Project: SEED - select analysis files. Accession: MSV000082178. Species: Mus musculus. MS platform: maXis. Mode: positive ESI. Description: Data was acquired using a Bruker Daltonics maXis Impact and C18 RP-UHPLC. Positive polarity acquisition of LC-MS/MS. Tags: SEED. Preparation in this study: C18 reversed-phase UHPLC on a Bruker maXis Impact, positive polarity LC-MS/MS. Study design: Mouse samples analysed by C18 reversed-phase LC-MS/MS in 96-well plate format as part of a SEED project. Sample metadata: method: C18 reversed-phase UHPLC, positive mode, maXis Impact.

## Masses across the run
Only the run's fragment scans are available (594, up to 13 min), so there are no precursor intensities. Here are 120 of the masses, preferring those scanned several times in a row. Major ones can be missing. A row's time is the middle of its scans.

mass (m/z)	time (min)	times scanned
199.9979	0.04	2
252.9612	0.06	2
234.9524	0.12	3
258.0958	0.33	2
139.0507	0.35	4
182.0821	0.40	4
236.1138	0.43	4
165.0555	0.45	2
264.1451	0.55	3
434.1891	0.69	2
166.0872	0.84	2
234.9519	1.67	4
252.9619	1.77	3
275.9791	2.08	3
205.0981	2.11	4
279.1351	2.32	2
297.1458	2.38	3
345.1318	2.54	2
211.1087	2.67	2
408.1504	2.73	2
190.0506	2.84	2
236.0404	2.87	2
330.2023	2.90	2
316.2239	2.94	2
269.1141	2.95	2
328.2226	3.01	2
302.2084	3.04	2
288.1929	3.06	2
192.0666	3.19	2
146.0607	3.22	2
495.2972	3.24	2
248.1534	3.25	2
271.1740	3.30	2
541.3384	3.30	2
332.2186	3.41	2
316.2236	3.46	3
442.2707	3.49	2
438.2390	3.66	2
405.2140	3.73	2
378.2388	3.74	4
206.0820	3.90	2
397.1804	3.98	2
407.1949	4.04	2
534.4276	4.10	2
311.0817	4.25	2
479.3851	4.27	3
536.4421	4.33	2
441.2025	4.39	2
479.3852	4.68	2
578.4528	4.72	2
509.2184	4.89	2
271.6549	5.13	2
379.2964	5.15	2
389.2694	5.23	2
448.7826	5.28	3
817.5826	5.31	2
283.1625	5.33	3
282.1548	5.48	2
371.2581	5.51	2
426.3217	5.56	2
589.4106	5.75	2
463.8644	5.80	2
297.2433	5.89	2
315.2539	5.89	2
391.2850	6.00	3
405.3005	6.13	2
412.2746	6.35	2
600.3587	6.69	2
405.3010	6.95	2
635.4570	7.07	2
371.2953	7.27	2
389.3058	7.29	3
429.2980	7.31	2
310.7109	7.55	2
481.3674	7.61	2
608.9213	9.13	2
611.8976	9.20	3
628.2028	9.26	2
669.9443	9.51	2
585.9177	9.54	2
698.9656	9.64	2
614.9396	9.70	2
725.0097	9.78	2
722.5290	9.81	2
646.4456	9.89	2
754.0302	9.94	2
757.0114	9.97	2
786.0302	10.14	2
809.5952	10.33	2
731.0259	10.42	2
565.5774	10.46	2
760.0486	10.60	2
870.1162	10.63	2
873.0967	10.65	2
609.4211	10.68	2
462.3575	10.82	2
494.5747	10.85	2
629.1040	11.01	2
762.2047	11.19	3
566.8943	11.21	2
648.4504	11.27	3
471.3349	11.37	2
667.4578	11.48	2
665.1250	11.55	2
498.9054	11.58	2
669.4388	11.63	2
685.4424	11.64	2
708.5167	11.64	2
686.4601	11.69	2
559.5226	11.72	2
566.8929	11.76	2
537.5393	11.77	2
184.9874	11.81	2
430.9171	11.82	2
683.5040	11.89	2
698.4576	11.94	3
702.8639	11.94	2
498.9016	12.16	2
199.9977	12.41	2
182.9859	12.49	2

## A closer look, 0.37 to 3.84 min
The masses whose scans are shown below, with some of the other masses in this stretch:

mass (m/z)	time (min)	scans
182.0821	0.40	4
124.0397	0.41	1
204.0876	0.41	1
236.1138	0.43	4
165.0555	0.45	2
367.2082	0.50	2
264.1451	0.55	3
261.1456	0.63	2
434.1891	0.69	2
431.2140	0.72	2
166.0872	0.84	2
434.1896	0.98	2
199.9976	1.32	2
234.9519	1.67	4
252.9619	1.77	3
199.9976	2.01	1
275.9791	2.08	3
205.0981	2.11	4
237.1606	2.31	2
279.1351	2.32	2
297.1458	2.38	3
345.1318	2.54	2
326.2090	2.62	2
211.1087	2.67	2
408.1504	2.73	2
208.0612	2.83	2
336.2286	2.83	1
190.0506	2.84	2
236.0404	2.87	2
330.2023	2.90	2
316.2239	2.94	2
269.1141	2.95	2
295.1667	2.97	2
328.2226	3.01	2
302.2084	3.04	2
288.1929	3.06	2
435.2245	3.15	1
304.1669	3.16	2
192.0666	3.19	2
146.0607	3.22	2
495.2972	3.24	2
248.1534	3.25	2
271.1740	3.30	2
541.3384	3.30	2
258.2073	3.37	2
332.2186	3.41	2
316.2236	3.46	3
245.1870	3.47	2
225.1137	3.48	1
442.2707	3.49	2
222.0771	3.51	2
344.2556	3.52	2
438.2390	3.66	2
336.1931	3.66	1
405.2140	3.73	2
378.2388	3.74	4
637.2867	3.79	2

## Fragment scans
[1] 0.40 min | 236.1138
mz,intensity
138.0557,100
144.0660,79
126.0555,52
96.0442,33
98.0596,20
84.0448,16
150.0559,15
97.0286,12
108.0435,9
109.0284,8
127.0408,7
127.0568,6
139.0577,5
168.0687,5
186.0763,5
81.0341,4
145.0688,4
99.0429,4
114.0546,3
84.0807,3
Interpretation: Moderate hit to Methyl 2-acetamido-2-deoxy-beta-D-glucopyranoside, COC1OC(CO)C(O)C(O)C1NC(C)=O; C9H17NO6 as [M+H]+. The formula is firmer than the structure. Belongs to Organooxygen compounds.
Peaks: 84.0448 C4H6NO+; 96.0442 C5H6NO+; 126.0555 C6H8NO2+; 138.0557 C7H8NO2+; 144.0660 C6H10NO3+ (loss of C3H8O3); 186.0763 C8H12NO4+

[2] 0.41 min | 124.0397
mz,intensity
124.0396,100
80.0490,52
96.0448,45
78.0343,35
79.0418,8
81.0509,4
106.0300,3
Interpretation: The ion is C6H6NO2+. Confidence 1.00.
Peaks: 78.0343 C5H4N+ (loss of CH2O2); 80.0490 C5H6N+ (loss of CO2); 96.0448 C5H6NO+ (loss of CO); 106.0300 C6H4NO+ (loss of H2O); 124.0396 precursor

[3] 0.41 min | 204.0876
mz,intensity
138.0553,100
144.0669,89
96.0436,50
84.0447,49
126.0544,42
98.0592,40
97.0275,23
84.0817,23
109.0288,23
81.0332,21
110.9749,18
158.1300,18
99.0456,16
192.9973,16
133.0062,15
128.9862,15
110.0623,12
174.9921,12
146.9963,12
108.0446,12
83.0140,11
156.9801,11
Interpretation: The ion is C8H14NO5+. Confidence 1.00. Likely class: Organooxygen compounds.
Peaks: 81.0332 C5H5O+; 83.0140 C4H3O2+; 84.0447 C4H6NO+; 84.0817 C5H10N+; 96.0436 C5H6NO+; 97.0275 C5H5O2+; 98.0592 C5H8NO+; 99.0456 C5H7O2+; 108.0446 C6H6NO+; 109.0288 C6H5O2+; 126.0544 C6H8NO2+ (loss of C2H6O3); 138.0553 C7H8NO2+; 144.0669 C6H10NO3+ (loss of C2H4O2)

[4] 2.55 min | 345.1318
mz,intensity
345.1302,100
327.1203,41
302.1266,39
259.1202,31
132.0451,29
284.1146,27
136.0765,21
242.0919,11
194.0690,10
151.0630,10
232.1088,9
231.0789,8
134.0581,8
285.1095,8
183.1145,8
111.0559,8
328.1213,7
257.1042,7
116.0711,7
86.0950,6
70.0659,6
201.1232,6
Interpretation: Losses from the precursor: H2O to 327.1203, HNCO to 302.1266, C2H4O2 to 285.1095. Small ions: 116.0711 C5H10NO2+, 111.0559 C5H7N2O+, 70.0659 C4H8N+. Possible markers: 70.0659 (proline immonium). Formula candidates: C15H17N6O4+ 0.43; C14H21N2O8+ 0.16. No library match.

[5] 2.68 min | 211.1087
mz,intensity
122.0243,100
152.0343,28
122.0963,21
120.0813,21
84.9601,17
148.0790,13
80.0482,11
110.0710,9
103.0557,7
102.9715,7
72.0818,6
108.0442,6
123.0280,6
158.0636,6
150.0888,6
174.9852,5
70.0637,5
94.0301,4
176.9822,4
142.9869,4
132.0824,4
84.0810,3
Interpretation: Ion C10H15N2O3+, likely [M+H]+ of C10H14N2O3; structure open. Confidence 0.76.
Peaks: 72.0818 C4H10N+; 103.0557 C8H7+; 108.0442 C6H6NO+; 120.0813 C8H10N+ (loss of C2H5NO3); 122.0243 C6H4NO2+ (loss of C4H11NO); 122.0963 C8H12N+ (loss of C2H3NO3); 152.0343 C7H6NO3+ (loss of C3H9N)

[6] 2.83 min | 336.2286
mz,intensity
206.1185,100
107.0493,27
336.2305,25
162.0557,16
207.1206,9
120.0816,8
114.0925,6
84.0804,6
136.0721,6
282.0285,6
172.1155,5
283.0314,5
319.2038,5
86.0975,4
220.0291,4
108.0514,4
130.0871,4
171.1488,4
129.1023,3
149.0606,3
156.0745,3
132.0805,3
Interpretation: Ion C18H30N3O3+, likely [M+H]+ of C18H29N3O3; structure open. A better scan would help confirm this. Confidence 0.79.
Peaks: 84.0804 C5H10N+; 86.0975 C5H12N+; 107.0493 C7H7O+; 114.0925 C6H12NO+; 120.0816 C8H10N+; 136.0721 C3H10N3O3+; 162.0557 C9H8NO2+; 206.1185 C12H16NO2+; 319.2038 C18H27N2O3+ (loss of NH3); 336.2305 precursor
Possible structures for C18H29N3O3 [M+H]+ (probability): 16% CC(=O)NCCCCNCCCNC(=O)CCc1ccc(O)cc1 (in silico); 84% none of these

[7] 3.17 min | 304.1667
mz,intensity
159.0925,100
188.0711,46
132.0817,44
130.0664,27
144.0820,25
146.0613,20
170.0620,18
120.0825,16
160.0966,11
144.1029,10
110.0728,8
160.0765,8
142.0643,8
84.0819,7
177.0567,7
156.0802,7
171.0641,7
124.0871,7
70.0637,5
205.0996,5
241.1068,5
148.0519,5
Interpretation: Tentatively tryptophylvaline, CC(C)C(NC(=O)C(N)Cc1c[nH]c2ccccc12)C(=O)O or a related isomer (C16H21N3O3, [M+H]+). Confidence 0.70. Likely class: Carboxylic acids and derivatives.
Peaks: 84.0819 C5H10N+; 120.0825 C8H10N+; 124.0871 C6H10N3+; 130.0664 C9H8N+; 132.0817 C9H10N+; 144.0820 C10H10N+; 144.1029 C7H14NO2+; 146.0613 C9H8NO+; 148.0519 C7H6N3O+; 156.0802 C11H10N+; 159.0925 C10H11N2+; 160.0765 C10H10NO+; 170.0620 C11H8NO+; 177.0567 C10H9O3+; 188.0711 C11H10NO2+

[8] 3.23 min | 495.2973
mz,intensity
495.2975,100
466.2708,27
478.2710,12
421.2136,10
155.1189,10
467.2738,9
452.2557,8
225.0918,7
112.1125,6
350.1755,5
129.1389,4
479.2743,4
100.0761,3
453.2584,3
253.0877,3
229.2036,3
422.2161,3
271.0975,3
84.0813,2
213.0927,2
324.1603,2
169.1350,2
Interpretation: Ion C28H39N4O4+, likely [M+H]+ of C28H38N4O4; structure open. Confidence 0.77.
Peaks: 84.0813 C5H10N+; 100.0761 C5H10NO+; 112.1125 C7H14N+; 129.1389 C7H17N2+; 155.1189 C8H15N2O+; 169.1350 C9H17N2O+; 213.0927 C14H13O2+; 225.0918 C15H13O2+; 229.2036 C11H25N4O+; 253.0877 C16H13O3+; 324.1603 C20H22NO3+; 350.1755 C22H24NO3+; 421.2136 C25H29N2O4+ (loss of C3H10N2); 452.2557 C26H34N3O4+ (loss of C2H5N); 466.2708 C27H36N3O4+ (loss of CH3N); 478.2710 C28H36N3O4+ (loss of NH3); 495.2975 precursor
Possible structures for C28H38N4O4 [M+H]+ (probability): 17% O=C1CC2NCCCNCCCCN(CCCN1)C(=O)CCc1ccc(O)c(c1)Oc1ccc2cc1 (in silico); 83% none of these

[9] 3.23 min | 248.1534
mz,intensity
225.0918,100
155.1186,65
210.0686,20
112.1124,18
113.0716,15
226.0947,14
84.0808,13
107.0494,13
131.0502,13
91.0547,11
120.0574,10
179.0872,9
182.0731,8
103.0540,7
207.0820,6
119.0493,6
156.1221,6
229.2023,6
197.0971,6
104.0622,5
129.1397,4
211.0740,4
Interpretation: Small ions: 113.0716 C5H9N2O+, 112.1124 C7H14N+, 84.0808 C5H10N+. Formula: undetermined. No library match.

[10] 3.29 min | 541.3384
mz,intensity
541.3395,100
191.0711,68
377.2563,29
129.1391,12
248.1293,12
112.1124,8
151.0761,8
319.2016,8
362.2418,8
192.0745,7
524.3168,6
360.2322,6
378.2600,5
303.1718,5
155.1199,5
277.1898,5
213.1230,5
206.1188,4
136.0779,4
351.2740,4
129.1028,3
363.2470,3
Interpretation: Ion C30H45N4O5+, likely [M+H]+ of C30H44N4O5; structure open. Confidence 0.86.
Peaks: 112.1124 C7H14N+; 129.1028 C6H13N2O+; 129.1391 C7H17N2+; 151.0761 C9H11O2+; 191.0711 C11H11O3+; 206.1188 C12H16NO2+; 213.1230 C10H17N2O3+; 248.1293 C14H18NO3+; 303.1718 C17H23N2O3+; 319.2016 C18H27N2O3+; 377.2563 C20H33N4O3+; 524.3168 C30H42N3O5+ (loss of NH3); 541.3395 precursor

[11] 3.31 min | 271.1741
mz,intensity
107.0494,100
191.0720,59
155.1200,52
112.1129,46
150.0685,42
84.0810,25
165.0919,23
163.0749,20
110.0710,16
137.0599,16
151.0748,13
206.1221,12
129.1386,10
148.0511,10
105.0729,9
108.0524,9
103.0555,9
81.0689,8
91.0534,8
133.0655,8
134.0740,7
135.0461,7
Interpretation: Small ions: 129.1386 C7H17N2+, 112.1129 C7H14N+, 84.0810 C5H10N+. Possible markers: 84.0810 (lysine or pipecolate immonium). Formula: undetermined. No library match.

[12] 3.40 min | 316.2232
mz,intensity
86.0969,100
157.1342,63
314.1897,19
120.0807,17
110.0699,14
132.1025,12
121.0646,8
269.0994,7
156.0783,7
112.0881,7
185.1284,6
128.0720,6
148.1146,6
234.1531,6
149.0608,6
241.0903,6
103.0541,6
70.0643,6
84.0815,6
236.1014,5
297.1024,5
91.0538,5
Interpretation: Ion C15H30N3O4+, likely [M+H]+ of C15H29N3O4; structure open. Confidence 0.93.
Peaks: 70.0643 C4H8N+; 84.0815 C5H10N+; 86.0969 C5H12N+; 91.0538 C7H7+; 103.0541 C8H7+; 112.0881 C5H10N3+; 120.0807 C8H10N+; 121.0646 C8H9O+; 128.0720 C6H10NO2+; 132.1025 C6H14NO2+; 149.0608 C9H9O2+; 157.1342 C8H17N2O+; 185.1284 C9H17N2O2+

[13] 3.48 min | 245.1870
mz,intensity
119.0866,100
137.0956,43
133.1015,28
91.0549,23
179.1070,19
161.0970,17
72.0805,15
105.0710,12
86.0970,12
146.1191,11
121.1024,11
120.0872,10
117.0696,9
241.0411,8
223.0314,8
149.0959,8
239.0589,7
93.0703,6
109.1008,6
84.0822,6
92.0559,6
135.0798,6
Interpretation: Ion C12H25N2O3+, likely [M+H]+ of C12H24N2O3; structure open. A better scan would help confirm this. Confidence 0.86.
Peaks: 72.0805 C4H10N+; 84.0822 C5H10N+; 86.0970 C5H12N+; 91.0549 C7H7+; 93.0703 C7H9+; 105.0710 C8H9+; 109.1008 C8H13+; 117.0696 C9H9+; 119.0866 C9H11+; 121.1024 C9H13+; 133.1015 C10H13+; 135.0798 C9H11O+; 137.0956 C9H13O+; 146.1191 C7H16NO2+ (loss of C5H9NO); 149.0959 C10H13O+

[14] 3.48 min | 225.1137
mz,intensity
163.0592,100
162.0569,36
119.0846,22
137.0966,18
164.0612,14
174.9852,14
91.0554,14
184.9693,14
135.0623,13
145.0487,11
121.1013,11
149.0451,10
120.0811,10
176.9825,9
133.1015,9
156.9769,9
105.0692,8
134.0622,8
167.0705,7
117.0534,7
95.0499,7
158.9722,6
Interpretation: The ion is C12H17O4+. A better scan would help confirm this. Some main peaks are unassigned, so the spectrum may be mixed.

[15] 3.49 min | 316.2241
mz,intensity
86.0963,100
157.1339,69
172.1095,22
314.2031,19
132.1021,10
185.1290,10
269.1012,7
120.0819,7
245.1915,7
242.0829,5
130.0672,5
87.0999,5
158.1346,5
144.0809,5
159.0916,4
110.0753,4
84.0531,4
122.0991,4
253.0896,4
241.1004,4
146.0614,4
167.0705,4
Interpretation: Best ion formula, uncertain: C15H30N3O4+. A better scan would help confirm this. Confidence 0.68.
Peaks: 86.0963 C5H12N+; 120.0819 C8H10N+; 132.1021 C6H14NO2+; 144.0809 C10H10N+; 157.1339 C8H17N2O+; 159.0916 C10H11N2+; 172.1095 C7H14N3O2+; 185.1290 C9H17N2O2+

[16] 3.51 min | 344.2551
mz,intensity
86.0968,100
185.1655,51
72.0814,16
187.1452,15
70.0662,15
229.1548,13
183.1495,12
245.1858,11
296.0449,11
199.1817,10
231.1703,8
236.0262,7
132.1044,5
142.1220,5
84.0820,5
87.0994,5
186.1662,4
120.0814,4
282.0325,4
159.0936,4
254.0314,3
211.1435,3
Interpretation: Ion C17H34N3O4+, likely [M+H]+ of C17H33N3O4; structure open. Confidence 0.94. Likely class: Polypeptides.
Peaks: 70.0662 C4H8N+; 72.0814 C4H10N+; 84.0820 C5H10N+; 86.0968 C5H12N+; 120.0814 C8H10N+; 142.1220 C8H16NO+; 183.1495 C10H19N2O+; 185.1655 C10H21N2O+; 187.1452 C9H19N2O2+; 199.1817 C11H23N2O+; 229.1548 C11H21N2O3+; 231.1703 C11H23N2O3+; 245.1858 C12H25N2O3+ (loss of C5H9NO)
Possible structures for C17H33N3O4 [M+H]+ (probability): 6% Val-Ile-Ile, CCC(C)C(NC(=O)C(NC(=O)C(N)C(C)C)C(C)CC)C(=O)O; 4% Val-Ile-Leu, CCC(C)C(NC(=O)C(N)C(C)C)C(=O)NC(CC(C)C)C(=O)O; 3% Val-Leu-Ile, CCC(C)C(NC(=O)C(CC(C)C)NC(=O)C(N)C(C)C)C(=O)O; 87% none of these

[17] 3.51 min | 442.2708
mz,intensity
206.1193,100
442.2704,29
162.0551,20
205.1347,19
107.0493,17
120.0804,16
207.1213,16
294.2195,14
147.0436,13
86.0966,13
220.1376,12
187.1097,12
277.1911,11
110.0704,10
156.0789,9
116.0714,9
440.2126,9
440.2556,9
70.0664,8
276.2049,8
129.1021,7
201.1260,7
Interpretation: Ion C25H36N3O4+, likely [M+H]+ of C25H35N3O4; structure open. Confidence 0.80. Likely class: Phenols.
Peaks: 70.0664 C4H8N+; 86.0966 C5H12N+; 107.0493 C7H7O+; 110.0704 C5H8N3+; 116.0714 C5H10NO2+; 120.0804 C8H10N+; 129.1021 C6H13N2O+; 147.0436 C9H7O2+; 162.0551 C9H8NO2+; 187.1097 C8H15N2O3+; 205.1347 C12H17N2O+; 206.1193 C12H16NO2+; 277.1911 C16H25N2O2+; 294.2195 C16H28N3O2+; 442.2704 precursor
Possible structures for C25H35N3O4 [M+H]+ (probability): 13% NCCCCN(CCCNC(=O)CCc1ccc(O)cc1)C(=O)CCc1ccc(O)cc1 (in silico); 5% O=C(CCc1ccc(O)cc1)NCCCCNCCCNC(=O)CCc1ccc(O)cc1 (in silico); 82% none of these

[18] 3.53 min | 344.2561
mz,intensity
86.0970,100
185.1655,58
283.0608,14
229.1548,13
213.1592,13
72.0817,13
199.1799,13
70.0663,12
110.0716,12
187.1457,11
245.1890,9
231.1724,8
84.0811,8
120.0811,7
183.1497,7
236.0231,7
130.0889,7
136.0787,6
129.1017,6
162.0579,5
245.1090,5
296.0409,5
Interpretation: Ion C17H34N3O4+, likely [M+H]+ of C17H33N3O4; structure open. Confidence 0.95.
Peaks: 70.0663 C4H8N+; 72.0817 C4H10N+; 84.0811 C5H10N+; 86.0970 C5H12N+; 110.0716 C5H8N3+; 120.0811 C8H10N+; 129.1017 C6H13N2O+; 183.1497 C10H19N2O+; 185.1655 C10H21N2O+; 187.1457 C9H19N2O2+; 199.1799 C11H23N2O+; 213.1592 C11H21N2O2+; 229.1548 C11H21N2O3+; 231.1724 C11H23N2O3+

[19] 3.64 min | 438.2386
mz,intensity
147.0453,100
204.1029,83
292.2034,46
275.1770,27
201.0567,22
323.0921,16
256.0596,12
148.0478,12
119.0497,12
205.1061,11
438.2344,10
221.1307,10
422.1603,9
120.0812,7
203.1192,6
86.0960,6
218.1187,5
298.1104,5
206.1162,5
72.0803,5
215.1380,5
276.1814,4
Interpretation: C25H31N3O4, [M+H]+: Dicoumaroyl Spermidine or an isomer (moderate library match). O=C(C=Cc1ccc(O)cc1)NCCCCNCCCNC(=O)C=Cc1ccc(O)cc1. (Benzenoids / Benzene and substituted derivatives).
Peaks: 72.0803 C4H10N+; 119.0497 C8H7O+; 147.0453 C9H7O2+; 203.1192 C12H15N2O+; 204.1029 C12H14NO2+; 275.1770 C16H23N2O2+; 292.2034 C16H26N3O2+

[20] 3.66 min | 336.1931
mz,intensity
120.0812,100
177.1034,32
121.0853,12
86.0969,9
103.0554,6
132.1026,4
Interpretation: Ion C17H26N3O4+, likely [M+H]+ of C17H25N3O4; structure open. Confidence 0.96.
Peaks: 86.0969 C5H12N+; 103.0554 C8H7+; 120.0812 C8H10N+; 132.1026 C6H14NO2+; 177.1034 C10H13N2O+
Possible structures for C17H25N3O4 [M+H]+ (probability): 20% Gly-Phe-Leu, CC(C)CC(NC(=O)C(Cc1ccccc1)NC(=O)CN)C(=O)O; 6% Gly-Phe-Ile, CCC(C)C(NC(=O)C(Cc1ccccc1)NC(=O)CN)C(=O)O; 3% Phe-Gly-Leu, CC(C)CC(NC(=O)CNC(=O)C(N)Cc1ccccc1)C(=O)O; 71% none of these

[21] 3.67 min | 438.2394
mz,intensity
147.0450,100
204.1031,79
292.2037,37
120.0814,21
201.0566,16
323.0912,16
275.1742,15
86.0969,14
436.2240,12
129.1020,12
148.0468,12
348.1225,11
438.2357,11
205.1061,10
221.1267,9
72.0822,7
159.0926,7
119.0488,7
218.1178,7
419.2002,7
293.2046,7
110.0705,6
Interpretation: Tentatively Dicoumaroyl Spermidine, O=C(C=Cc1ccc(O)cc1)NCCCCNCCCNC(=O)C=Cc1ccc(O)cc1 (C25H31N3O4, [M+H]+). Confidence 0.57.
Peaks: 72.0822 C4H10N+; 86.0969 C5H12N+; 110.0705 C5H8N3+; 119.0488 C8H7O+; 120.0814 C8H10N+; 129.1020 C6H13N2O+; 147.0450 C9H7O2+; 159.0926 C10H11N2+; 201.0566 C12H9O3+; 204.1031 C12H14NO2+; 218.1178 C13H16NO2+; 275.1742 C16H23N2O2+; 292.2037 C16H26N3O2+; 438.2357 precursor
Possible structures for C25H31N3O4 [M+H]+ (probability): 57% Dicoumaroyl Spermidine, O=C(C=Cc1ccc(O)cc1)NCCCCNCCCNC(=O)C=Cc1ccc(O)cc1; 14% O=C1CC(c2ccc(O)cc2)NCCCN(C(=O)C=Cc2ccc(O)cc2)CCCCN1; 29% none of these

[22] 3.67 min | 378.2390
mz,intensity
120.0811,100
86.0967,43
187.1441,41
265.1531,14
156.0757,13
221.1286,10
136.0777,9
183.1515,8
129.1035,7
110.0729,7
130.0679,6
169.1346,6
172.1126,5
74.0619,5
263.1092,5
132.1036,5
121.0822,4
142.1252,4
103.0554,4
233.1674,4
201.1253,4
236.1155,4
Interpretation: Ion C20H32N3O4+, likely [M+H]+ of C20H31N3O4; structure open. Confidence 0.95.
Peaks: 86.0967 C5H12N+; 103.0554 C8H7+; 120.0811 C8H10N+; 129.1035 C6H13N2O+; 132.1036 C6H14NO2+; 169.1346 C9H17N2O+; 172.1126 C12H14N+; 187.1441 C9H19N2O2+; 201.1253 C9H17N2O3+; 221.1286 C12H17N2O2+; 233.1674 C14H21N2O+

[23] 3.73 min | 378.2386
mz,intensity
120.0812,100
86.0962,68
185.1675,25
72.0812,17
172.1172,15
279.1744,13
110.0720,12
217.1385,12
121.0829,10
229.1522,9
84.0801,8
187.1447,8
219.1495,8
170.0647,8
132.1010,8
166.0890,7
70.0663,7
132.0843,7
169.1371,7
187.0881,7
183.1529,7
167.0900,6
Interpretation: Ion C20H32N3O4+, likely [M+H]+ of C20H31N3O4; structure open. Confidence 0.93. Likely class: Polypeptides.
Peaks: 70.0663 C4H8N+; 72.0812 C4H10N+; 84.0801 C5H10N+; 86.0962 C5H12N+; 110.0720 C5H8N3+; 120.0812 C8H10N+; 187.0881 C11H11N2O+; 187.1447 C9H19N2O2+; 219.1495 C13H19N2O+
Possible structures for C20H31N3O4 [M+H]+ (probability): 19% Val-Leu-Phe, CC(C)CC(NC(=O)C(N)C(C)C)C(=O)NC(Cc1ccccc1)C(=O)O; 8% Val-Ile-Phe, CCC(C)C(NC(=O)C(N)C(C)C)C(=O)NC(Cc1ccccc1)C(=O)O; 73% none of these

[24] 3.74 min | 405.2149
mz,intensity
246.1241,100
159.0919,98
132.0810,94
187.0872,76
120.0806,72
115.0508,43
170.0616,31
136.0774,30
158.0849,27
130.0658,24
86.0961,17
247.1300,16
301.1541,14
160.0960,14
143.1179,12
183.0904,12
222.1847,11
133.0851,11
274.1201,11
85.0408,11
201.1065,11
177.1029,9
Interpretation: Tentatively CCC(C)C(NC(=O)C(Cc1c[nH]c2ccccc12)NC(=O)C(N)CO)C(=O)O or a related isomer (C20H28N4O5, [M+H]+). Confidence 0.52. Likely class: Carboxylic acids and derivatives.
Peaks: 85.0408 C3H5N2O+; 86.0961 C5H12N+; 115.0508 C4H7N2O2+; 120.0806 C8H10N+; 130.0658 C9H8N+; 132.0810 C9H10N+; 136.0774 C8H10NO+; 143.1179 C7H15N2O+; 159.0919 C10H11N2+; 170.0616 C11H8NO+; 177.1029 C10H13N2O+; 187.0872 C11H11N2O+; 246.1241 C13H16N3O2+; 274.1201 C14H16N3O3+
Possible structures for C20H28N4O5 [M+H]+ (probability): 18% CCC(C)C(NC(=O)C(Cc1c[nH]c2ccccc12)NC(=O)C(N)CO)C(=O)O; 10% CC(C)CC(NC(=O)C(Cc1c[nH]c2ccccc12)NC(=O)C(N)CO)C(=O)O; 72% none of these

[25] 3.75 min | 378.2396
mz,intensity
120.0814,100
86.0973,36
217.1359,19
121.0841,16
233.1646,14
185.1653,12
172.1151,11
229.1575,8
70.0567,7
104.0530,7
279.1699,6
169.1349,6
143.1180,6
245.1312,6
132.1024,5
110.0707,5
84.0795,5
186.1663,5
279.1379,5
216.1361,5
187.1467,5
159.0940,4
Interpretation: Tentatively Phe-Leu-Val, CC(C)CC(NC(=O)C(N)Cc1ccccc1)C(=O)NC(C(=O)O)C(C)C or a related isomer (C20H31N3O4, [M+H]+). Confidence 0.52.
Peaks: 86.0973 C5H12N+; 110.0707 C5H8N3+; 120.0814 C8H10N+; 132.1024 C6H14NO2+; 143.1180 C7H15N2O+; 169.1349 C9H17N2O+; 185.1653 C10H21N2O+; 216.1361 C9H18N3O3+; 217.1359 C13H17N2O+; 233.1646 C14H21N2O+; 245.1312 C14H17N2O2+; 279.1699 C15H23N2O3+ (loss of C5H9NO)

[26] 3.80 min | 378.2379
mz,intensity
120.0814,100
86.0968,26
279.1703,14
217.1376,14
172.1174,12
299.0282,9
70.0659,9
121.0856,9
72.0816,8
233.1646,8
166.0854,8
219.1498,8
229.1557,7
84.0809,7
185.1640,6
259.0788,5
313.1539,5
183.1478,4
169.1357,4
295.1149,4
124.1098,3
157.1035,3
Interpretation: Ion C20H32N3O4+, likely [M+H]+ of C20H31N3O4; structure open. Confidence 0.95.
Peaks: 70.0659 C4H8N+; 72.0816 C4H10N+; 84.0809 C5H10N+; 86.0968 C5H12N+; 120.0814 C8H10N+; 185.1640 C10H21N2O+; 219.1498 C13H19N2O+; 229.1557 C11H21N2O3+; 233.1646 C14H21N2O+; 279.1703 C15H23N2O3+ (loss of C5H9NO)
Possible structures for C20H31N3O4 [M+H]+ (probability): 5% Phe-Val-Ile, CCC(C)C(NC(=O)C(NC(=O)C(N)Cc1ccccc1)C(C)C)C(=O)O; 5% Phe-Leu-Val, CC(C)CC(NC(=O)C(N)Cc1ccccc1)C(=O)NC(C(=O)O)C(C)C; 4% Phe-Ile-Val, CCC(C)C(NC(=O)C(N)Cc1ccccc1)C(=O)NC(C(=O)O)C(C)C; 86% none of these

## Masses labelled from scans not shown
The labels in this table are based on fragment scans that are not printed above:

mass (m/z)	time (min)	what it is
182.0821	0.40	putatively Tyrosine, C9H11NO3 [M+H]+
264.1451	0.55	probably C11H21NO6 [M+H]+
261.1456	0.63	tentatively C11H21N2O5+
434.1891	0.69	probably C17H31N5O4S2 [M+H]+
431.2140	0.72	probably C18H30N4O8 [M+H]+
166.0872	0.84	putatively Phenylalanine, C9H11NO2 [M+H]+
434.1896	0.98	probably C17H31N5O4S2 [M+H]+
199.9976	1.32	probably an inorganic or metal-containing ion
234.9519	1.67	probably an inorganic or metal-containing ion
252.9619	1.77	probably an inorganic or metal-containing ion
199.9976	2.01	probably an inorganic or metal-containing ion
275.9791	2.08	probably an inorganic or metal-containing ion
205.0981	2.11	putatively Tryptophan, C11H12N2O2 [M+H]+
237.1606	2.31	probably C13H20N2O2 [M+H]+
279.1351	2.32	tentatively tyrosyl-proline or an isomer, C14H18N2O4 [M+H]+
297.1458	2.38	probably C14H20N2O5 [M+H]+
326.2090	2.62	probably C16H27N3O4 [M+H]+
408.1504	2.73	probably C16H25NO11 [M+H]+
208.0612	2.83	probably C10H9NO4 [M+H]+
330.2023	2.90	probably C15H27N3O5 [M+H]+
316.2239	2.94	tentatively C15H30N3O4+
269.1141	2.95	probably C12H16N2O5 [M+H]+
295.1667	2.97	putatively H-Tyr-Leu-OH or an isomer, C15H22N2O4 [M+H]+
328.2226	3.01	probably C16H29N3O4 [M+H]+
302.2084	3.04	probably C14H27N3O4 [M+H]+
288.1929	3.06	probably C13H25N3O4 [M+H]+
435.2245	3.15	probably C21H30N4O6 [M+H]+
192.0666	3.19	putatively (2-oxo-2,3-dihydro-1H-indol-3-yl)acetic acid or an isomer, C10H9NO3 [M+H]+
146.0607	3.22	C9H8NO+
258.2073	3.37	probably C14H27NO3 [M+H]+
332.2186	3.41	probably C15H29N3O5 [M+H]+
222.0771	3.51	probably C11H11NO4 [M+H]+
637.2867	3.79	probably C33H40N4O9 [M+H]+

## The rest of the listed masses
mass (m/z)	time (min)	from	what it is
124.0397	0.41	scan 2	C6H6NO2+
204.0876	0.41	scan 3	C8H14NO5+
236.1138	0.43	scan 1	tentatively Methyl 2-acetamido-2-deoxy-beta-D-glucopyranoside or an isomer, C9H17NO6 [M+H]+
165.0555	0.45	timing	probably [M+H-NH3]+ of the molecule that gives 182.0821 (putatively Tyrosine)
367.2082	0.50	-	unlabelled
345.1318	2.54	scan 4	unlabelled
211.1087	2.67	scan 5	probably C10H14N2O3 [M+H]+
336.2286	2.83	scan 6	probably C18H29N3O3 [M+H]+
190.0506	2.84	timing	probably [M+H-H2O]+ of the molecule that gives 208.0612 (C10H9NO4)
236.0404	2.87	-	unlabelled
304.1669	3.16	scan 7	tentatively tryptophylvaline or an isomer, C16H21N3O3 [M+H]+
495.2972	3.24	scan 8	probably C28H38N4O4 [M+H]+
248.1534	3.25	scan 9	unlabelled
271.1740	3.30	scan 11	unlabelled
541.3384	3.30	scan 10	probably C30H44N4O5 [M+H]+
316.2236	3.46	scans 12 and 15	probably C15H29N3O4 [M+H]+
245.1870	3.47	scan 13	probably C12H24N2O3 [M+H]+
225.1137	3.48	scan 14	probably C12H17O4+ (the spectrum may be mixed)
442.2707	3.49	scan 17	probably C25H35N3O4 [M+H]+
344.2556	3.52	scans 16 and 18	probably C17H33N3O4 [M+H]+
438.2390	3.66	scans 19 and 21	tentatively Dicoumaroyl Spermidine or an isomer, C25H31N3O4 [M+H]+
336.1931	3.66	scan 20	probably C17H25N3O4 [M+H]+
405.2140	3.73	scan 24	tentatively CCC(C)C(NC(=O)C(Cc1c[nH]c2ccccc12)NC(=O)C(N)CO)C(=O)O or an isomer, C20H28N4O5 [M+H]+
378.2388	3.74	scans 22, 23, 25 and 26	tentatively Phe-Leu-Val or an isomer, C20H31N3O4 [M+H]+

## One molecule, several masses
- At 0.40 min, 2 masses probably come from one molecule, putatively Tyrosine (C9H11NO3): 182.0821 [M+H]+ and 165.0555 [M+H-NH3]+.
- At 2.83 min, 2 masses probably come from one molecule, C10H9NO4: 208.0612 [M+H]+ and 190.0506 [M+H-H2O]+.